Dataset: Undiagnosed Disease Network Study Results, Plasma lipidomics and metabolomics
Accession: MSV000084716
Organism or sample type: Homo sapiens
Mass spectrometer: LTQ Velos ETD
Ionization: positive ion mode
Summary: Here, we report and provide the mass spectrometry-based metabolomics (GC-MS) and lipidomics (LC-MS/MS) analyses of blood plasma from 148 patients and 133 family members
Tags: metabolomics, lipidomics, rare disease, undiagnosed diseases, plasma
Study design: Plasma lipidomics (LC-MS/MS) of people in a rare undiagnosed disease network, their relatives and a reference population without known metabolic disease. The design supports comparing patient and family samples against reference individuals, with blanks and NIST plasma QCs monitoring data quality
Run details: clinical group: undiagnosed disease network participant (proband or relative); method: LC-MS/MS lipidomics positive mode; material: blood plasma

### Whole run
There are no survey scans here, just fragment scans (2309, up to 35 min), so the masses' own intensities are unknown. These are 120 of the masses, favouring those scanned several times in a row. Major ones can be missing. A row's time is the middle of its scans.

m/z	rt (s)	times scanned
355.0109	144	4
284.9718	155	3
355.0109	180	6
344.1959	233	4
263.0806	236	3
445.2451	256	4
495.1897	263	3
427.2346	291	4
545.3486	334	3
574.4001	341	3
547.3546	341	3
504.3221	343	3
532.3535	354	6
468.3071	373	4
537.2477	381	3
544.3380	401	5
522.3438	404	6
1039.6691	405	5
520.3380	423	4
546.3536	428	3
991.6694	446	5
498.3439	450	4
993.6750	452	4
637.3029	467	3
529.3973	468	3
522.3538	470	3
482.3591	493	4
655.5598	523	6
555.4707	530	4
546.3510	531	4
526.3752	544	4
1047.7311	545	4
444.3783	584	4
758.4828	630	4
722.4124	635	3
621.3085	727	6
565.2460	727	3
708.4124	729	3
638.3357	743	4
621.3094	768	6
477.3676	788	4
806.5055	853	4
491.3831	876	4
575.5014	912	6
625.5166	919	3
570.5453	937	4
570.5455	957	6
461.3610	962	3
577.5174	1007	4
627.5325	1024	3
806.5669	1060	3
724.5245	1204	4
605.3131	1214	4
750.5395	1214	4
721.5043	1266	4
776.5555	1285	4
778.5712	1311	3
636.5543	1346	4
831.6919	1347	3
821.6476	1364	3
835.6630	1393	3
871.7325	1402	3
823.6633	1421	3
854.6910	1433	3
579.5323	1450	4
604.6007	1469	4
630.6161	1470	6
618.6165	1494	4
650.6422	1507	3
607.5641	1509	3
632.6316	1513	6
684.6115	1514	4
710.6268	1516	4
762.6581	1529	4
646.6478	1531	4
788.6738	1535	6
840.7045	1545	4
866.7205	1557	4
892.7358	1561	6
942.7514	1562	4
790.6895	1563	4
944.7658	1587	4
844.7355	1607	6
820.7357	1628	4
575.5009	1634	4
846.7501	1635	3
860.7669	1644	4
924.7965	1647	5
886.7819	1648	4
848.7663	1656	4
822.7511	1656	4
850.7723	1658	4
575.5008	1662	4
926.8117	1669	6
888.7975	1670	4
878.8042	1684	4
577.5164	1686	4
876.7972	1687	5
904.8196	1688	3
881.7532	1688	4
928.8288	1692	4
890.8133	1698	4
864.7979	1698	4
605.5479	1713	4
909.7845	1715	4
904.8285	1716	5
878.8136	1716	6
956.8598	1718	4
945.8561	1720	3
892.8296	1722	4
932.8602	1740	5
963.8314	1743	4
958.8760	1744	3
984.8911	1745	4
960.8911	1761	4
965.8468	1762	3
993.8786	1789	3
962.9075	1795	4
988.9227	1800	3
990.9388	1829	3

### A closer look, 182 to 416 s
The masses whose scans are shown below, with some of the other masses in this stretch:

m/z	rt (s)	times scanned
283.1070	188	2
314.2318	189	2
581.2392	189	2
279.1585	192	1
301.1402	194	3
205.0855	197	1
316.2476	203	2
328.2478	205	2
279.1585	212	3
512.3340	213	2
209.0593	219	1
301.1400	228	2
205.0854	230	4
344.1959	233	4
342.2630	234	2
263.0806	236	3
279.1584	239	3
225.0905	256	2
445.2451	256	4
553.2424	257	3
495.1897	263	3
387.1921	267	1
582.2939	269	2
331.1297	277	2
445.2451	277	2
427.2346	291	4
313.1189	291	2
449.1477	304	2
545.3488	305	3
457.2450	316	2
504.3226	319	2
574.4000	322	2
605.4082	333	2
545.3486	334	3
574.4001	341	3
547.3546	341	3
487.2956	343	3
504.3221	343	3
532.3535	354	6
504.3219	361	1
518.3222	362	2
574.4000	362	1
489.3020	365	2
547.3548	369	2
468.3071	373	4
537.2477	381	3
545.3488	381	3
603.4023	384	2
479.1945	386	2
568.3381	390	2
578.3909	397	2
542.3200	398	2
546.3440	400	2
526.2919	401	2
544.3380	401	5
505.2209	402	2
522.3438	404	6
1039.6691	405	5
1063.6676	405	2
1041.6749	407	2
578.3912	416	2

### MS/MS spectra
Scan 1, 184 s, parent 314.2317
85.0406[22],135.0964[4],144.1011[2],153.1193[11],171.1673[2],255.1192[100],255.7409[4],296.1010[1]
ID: Ion formula probably C17H32NO4+. This scan alone may not settle the call. Some main peaks are unassigned, so the spectrum may be mixed.

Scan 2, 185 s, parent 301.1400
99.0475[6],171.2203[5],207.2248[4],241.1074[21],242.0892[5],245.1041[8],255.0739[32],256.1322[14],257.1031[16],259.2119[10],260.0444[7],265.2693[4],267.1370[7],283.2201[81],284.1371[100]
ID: Composition C16H22NaO4+; not identified further. Another ion of the same compound would help confirm this.

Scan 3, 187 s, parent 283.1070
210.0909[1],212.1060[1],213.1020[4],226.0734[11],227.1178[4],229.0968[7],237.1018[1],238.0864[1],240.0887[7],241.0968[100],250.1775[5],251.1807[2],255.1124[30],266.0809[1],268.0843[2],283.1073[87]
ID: Neutral losses: CO to 255.1124, C2H2O to 241.0968. Ion formula probably C16H15N2O3+. This scan alone may not settle the call.

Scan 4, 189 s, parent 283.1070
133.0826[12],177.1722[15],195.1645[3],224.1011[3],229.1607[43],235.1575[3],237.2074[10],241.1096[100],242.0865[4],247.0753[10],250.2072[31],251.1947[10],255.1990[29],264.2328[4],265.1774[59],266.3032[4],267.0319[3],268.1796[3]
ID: Ion formula probably C16H15N2O3+. This scan alone may not settle the call. Some main peaks are unassigned, so the spectrum may be mixed.

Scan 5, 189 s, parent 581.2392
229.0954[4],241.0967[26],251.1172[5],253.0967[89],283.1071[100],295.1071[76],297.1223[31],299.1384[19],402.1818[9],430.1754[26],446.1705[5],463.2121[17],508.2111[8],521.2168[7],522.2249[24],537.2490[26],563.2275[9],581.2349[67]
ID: Neutral losses: CO2 to 537.2490. Assigned product ions: 283.1071 C16H15N2O3+, 253.0967 C15H13N2O2+. C33H33N4O6+; most likely C33H32N4O6 as [M+H]+. No structure assigned. Likely class: Tetrapyrroles and derivatives.
Structure candidates for C33H32N4O6 [M+H]+, most likely first:
C#CC1=C(C)C(=O)NC1=Cc1[nH]c(C=C2N=C(C=C3NC(=O)C(C=C)=C3C)C(C)=C2CCC(=O)O)c(CCC(=O)O)c1C (in silico) (0.07)
C=CC1=C(C)C(=Cc2[nH]c(C=C3NC(=O)C(C=CC(=O)O)=C3C)c(C)c2C=C)N=C1C=C1NC(=O)C(CCC(=O)O)=C1C (in silico) (0.03)
none of these (0.90)

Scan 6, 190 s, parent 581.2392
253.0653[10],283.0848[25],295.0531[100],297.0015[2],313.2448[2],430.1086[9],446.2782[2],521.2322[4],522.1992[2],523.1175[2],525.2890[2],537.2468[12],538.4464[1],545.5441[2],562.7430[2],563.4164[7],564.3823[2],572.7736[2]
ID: Ion formula probably C33H33N4O6+. This scan alone may not settle the call.

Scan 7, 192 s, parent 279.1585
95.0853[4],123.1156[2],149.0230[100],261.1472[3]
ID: Peaks explained: 149.0230 C8H5O3+, 95.0853 C7H11+. [M+H]+ of C16H22O4; a weak lead is Dibutyl phthalate, CCCCOC(=O)c1ccccc1C(=O)OCCCC or something close to it. Likely class: Benzene and substituted derivatives.

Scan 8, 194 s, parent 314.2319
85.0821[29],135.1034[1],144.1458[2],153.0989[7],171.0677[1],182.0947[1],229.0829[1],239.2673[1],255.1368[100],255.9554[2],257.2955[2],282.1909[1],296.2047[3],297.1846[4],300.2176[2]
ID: Ion formula probably C17H32NO4+. This scan alone may not settle the call. Some main peaks are unassigned, so the spectrum may be mixed.

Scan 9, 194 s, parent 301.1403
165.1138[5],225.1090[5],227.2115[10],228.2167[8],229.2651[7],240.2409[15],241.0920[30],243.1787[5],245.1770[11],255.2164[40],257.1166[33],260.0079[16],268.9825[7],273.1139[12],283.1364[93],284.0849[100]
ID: Composition C16H22NaO4+; not identified further. Another ion of the same compound would help confirm this.

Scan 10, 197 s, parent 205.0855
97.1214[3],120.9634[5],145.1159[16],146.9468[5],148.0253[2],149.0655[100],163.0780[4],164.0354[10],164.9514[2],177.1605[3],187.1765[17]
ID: Ion formula probably C12H13O3+. This scan alone may not settle the call. Some main peaks are unassigned, so the spectrum may be mixed.

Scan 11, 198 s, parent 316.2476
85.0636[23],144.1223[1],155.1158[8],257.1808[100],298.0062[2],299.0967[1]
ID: Ion formula probably C17H34NO4+. This scan alone may not settle the call. Some main peaks are unassigned, so the spectrum may be mixed.

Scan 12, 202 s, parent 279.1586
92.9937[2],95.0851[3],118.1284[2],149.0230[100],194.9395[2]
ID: C16H23O4+; most likely C16H22O4 as [M+H]+. No structure assigned. Likely class: Benzene and substituted derivatives.

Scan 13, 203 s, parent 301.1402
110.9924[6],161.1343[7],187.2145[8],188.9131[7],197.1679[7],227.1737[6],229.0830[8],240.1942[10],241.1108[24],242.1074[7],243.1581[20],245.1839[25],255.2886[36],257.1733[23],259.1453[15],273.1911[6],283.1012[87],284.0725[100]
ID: Composition C16H22NaO4+; not identified further. Another ion of the same compound would help confirm this.

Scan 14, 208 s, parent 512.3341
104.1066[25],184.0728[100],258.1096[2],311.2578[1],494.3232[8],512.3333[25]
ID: A weak lead: LPC 16:0;O, C24H50NO8P, [M+H]+.

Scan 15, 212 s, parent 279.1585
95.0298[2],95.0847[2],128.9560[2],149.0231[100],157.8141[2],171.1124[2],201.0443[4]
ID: C16H23O4+; most likely C16H22O4 as [M+H]+. No structure assigned. Likely class: Benzene and substituted derivatives.

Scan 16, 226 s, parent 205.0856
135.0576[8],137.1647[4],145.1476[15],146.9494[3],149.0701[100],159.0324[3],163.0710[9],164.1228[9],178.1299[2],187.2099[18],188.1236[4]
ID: Ion formula probably C12H13O3+. This scan alone may not settle the call. Some main peaks are unassigned, so the spectrum may be mixed.

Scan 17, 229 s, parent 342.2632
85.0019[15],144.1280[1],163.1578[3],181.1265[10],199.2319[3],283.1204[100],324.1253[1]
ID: Ion formula probably C19H36NO4+. This scan alone may not settle the call. Some main peaks are unassigned, so the spectrum may be mixed.

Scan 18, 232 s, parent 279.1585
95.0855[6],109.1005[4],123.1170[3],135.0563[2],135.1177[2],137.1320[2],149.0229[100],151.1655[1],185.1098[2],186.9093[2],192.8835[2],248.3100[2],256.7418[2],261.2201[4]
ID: Fragment formulas: 149.0229 C8H5O3+, 109.1005 C8H13+, 95.0855 C7H11+. [M+H]+ of C16H22O4; a weak lead is Dibutyl phthalate, CCCCOC(=O)c1ccccc1C(=O)OCCCC or something close to it. Likely class: Benzene and substituted derivatives.

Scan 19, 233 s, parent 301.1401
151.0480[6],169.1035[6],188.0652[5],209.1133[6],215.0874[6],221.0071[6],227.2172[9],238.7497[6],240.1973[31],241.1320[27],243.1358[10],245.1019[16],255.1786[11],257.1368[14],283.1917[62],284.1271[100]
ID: Ion formula probably C16H22NaO4+. This scan alone may not settle the call.

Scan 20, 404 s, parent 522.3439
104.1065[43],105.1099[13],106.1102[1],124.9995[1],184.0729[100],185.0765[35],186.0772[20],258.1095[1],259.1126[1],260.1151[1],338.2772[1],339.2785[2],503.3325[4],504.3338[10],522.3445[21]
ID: A weak lead: LPC 18:2, C26H50NO7P, [M+H]+. What was isolated is the M+2 isotope of that ion.

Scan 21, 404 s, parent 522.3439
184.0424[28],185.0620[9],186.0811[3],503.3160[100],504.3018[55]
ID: Ion formula probably C26H51NO7P+. What was isolated is the M+2 isotope of that ion.

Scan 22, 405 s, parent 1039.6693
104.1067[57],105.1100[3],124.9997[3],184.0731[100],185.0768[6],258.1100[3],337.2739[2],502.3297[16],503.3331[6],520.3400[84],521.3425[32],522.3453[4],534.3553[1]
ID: Ion formula probably C52H101N2O14P2+. Likely class: Glycerophospholipids.

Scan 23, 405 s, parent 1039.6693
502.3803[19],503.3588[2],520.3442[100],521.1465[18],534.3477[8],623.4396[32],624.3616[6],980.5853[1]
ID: Ion formula probably C52H101N2O14P2+. This scan alone may not settle the call. Some main peaks are unassigned, so the spectrum may be mixed.

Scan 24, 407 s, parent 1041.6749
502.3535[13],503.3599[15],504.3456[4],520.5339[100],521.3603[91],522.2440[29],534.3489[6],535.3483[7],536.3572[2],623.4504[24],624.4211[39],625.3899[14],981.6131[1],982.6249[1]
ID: Ion formula probably C52H101N2O14P2+. What was isolated is the M+2 isotope of that ion.

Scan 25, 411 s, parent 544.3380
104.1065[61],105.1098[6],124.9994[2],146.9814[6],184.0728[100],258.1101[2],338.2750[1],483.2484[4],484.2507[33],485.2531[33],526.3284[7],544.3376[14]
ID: Peaks explained: 184.0728 C5H15NO4P+, 104.1065 C5H14NO+. Probably LPC 20:4, C28H50NO7P, as [M+H]+.

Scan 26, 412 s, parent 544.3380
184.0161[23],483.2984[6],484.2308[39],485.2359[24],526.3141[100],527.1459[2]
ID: Ion formula probably C28H51NO7P+. This scan alone may not settle the call. Some main peaks are unassigned, so the spectrum may be mixed.

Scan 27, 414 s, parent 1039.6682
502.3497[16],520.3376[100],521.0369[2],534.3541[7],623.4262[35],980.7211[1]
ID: Ion formula probably C52H101N2O14P2+. This scan alone may not settle the call. Some main peaks are unassigned, so the spectrum may be mixed.

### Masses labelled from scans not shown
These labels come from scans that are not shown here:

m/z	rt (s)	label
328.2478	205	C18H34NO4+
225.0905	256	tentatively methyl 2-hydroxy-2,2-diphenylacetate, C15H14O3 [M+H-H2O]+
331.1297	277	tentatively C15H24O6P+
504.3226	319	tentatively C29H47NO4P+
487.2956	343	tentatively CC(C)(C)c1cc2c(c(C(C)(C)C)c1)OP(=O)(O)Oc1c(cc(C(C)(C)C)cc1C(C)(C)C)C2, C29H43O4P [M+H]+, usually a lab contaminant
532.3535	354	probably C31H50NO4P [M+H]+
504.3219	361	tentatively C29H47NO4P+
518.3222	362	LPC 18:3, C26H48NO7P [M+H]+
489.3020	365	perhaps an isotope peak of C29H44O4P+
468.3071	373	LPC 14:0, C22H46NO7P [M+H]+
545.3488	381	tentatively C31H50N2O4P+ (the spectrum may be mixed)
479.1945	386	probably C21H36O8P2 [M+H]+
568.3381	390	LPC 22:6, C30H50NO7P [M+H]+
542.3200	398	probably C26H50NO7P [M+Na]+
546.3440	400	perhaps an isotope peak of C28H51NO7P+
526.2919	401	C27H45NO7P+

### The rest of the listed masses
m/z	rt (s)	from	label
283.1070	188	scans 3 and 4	tentatively C16H15N2O3+
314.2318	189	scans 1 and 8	tentatively C17H32NO4+ (the spectrum may be mixed)
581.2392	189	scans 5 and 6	probably C33H32N4O6 [M+H]+
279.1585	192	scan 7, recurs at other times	tentatively Dibutyl phthalate or an isomer, C16H22O4 [M+H]+, usually a lab contaminant (perhaps background, or a peak's tail)
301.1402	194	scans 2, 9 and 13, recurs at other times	probably C16H22NaO4+ (perhaps background, or a peak's tail)
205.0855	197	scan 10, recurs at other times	tentatively C12H13O3+ (the spectrum may be mixed) (perhaps background, or a peak's tail)
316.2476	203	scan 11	tentatively C17H34NO4+ (the spectrum may be mixed)
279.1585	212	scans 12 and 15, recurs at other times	probably C16H22O4 [M+H]+ (perhaps background, or a peak's tail)
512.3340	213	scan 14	tentatively LPC 16:0;O, C24H50NO8P [M+H]+
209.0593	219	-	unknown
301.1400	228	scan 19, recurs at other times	tentatively C16H22NaO4+ (perhaps background, or a peak's tail)
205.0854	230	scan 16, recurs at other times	tentatively C12H13O3+ (the spectrum may be mixed) (perhaps background, or a peak's tail)
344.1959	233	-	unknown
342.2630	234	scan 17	tentatively C19H36NO4+ (the spectrum may be mixed)
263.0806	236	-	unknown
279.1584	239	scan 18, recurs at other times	tentatively Dibutyl phthalate or an isomer, C16H22O4 [M+H]+, usually a lab contaminant (perhaps background, or a peak's tail)
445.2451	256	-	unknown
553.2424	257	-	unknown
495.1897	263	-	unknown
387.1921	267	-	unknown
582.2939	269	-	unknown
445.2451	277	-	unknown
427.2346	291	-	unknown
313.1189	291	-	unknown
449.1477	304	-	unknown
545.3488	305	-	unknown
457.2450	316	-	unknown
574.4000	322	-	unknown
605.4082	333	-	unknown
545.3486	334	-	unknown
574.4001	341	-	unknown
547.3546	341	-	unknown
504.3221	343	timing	probably [M+NH4]+ of the molecule that gives 487.2956 (C29H43O4P), usually a lab contaminant
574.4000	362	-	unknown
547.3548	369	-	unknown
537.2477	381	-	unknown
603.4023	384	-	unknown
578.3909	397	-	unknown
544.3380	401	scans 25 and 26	likely LPC 20:4, C28H50NO7P [M+H]+
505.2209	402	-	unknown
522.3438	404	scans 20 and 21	perhaps an isotope peak of C26H51NO7P+
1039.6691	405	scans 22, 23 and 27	tentatively C52H101N2O14P2+
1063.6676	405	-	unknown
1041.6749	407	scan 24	perhaps an isotope peak of C52H101N2O14P2+
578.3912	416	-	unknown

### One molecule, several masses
- At 343 s, 2 masses probably come from one molecule, tentatively CC(C)(C)c1cc2c(c(C(C)(C)C)c1)OP(=O)(O)Oc1c(cc(C(C)(C)C)cc1C(C)(C)C)C2 (C29H43O4P), usually a lab contaminant: 487.2956 [M+H]+ and 504.3221 [M+NH4]+.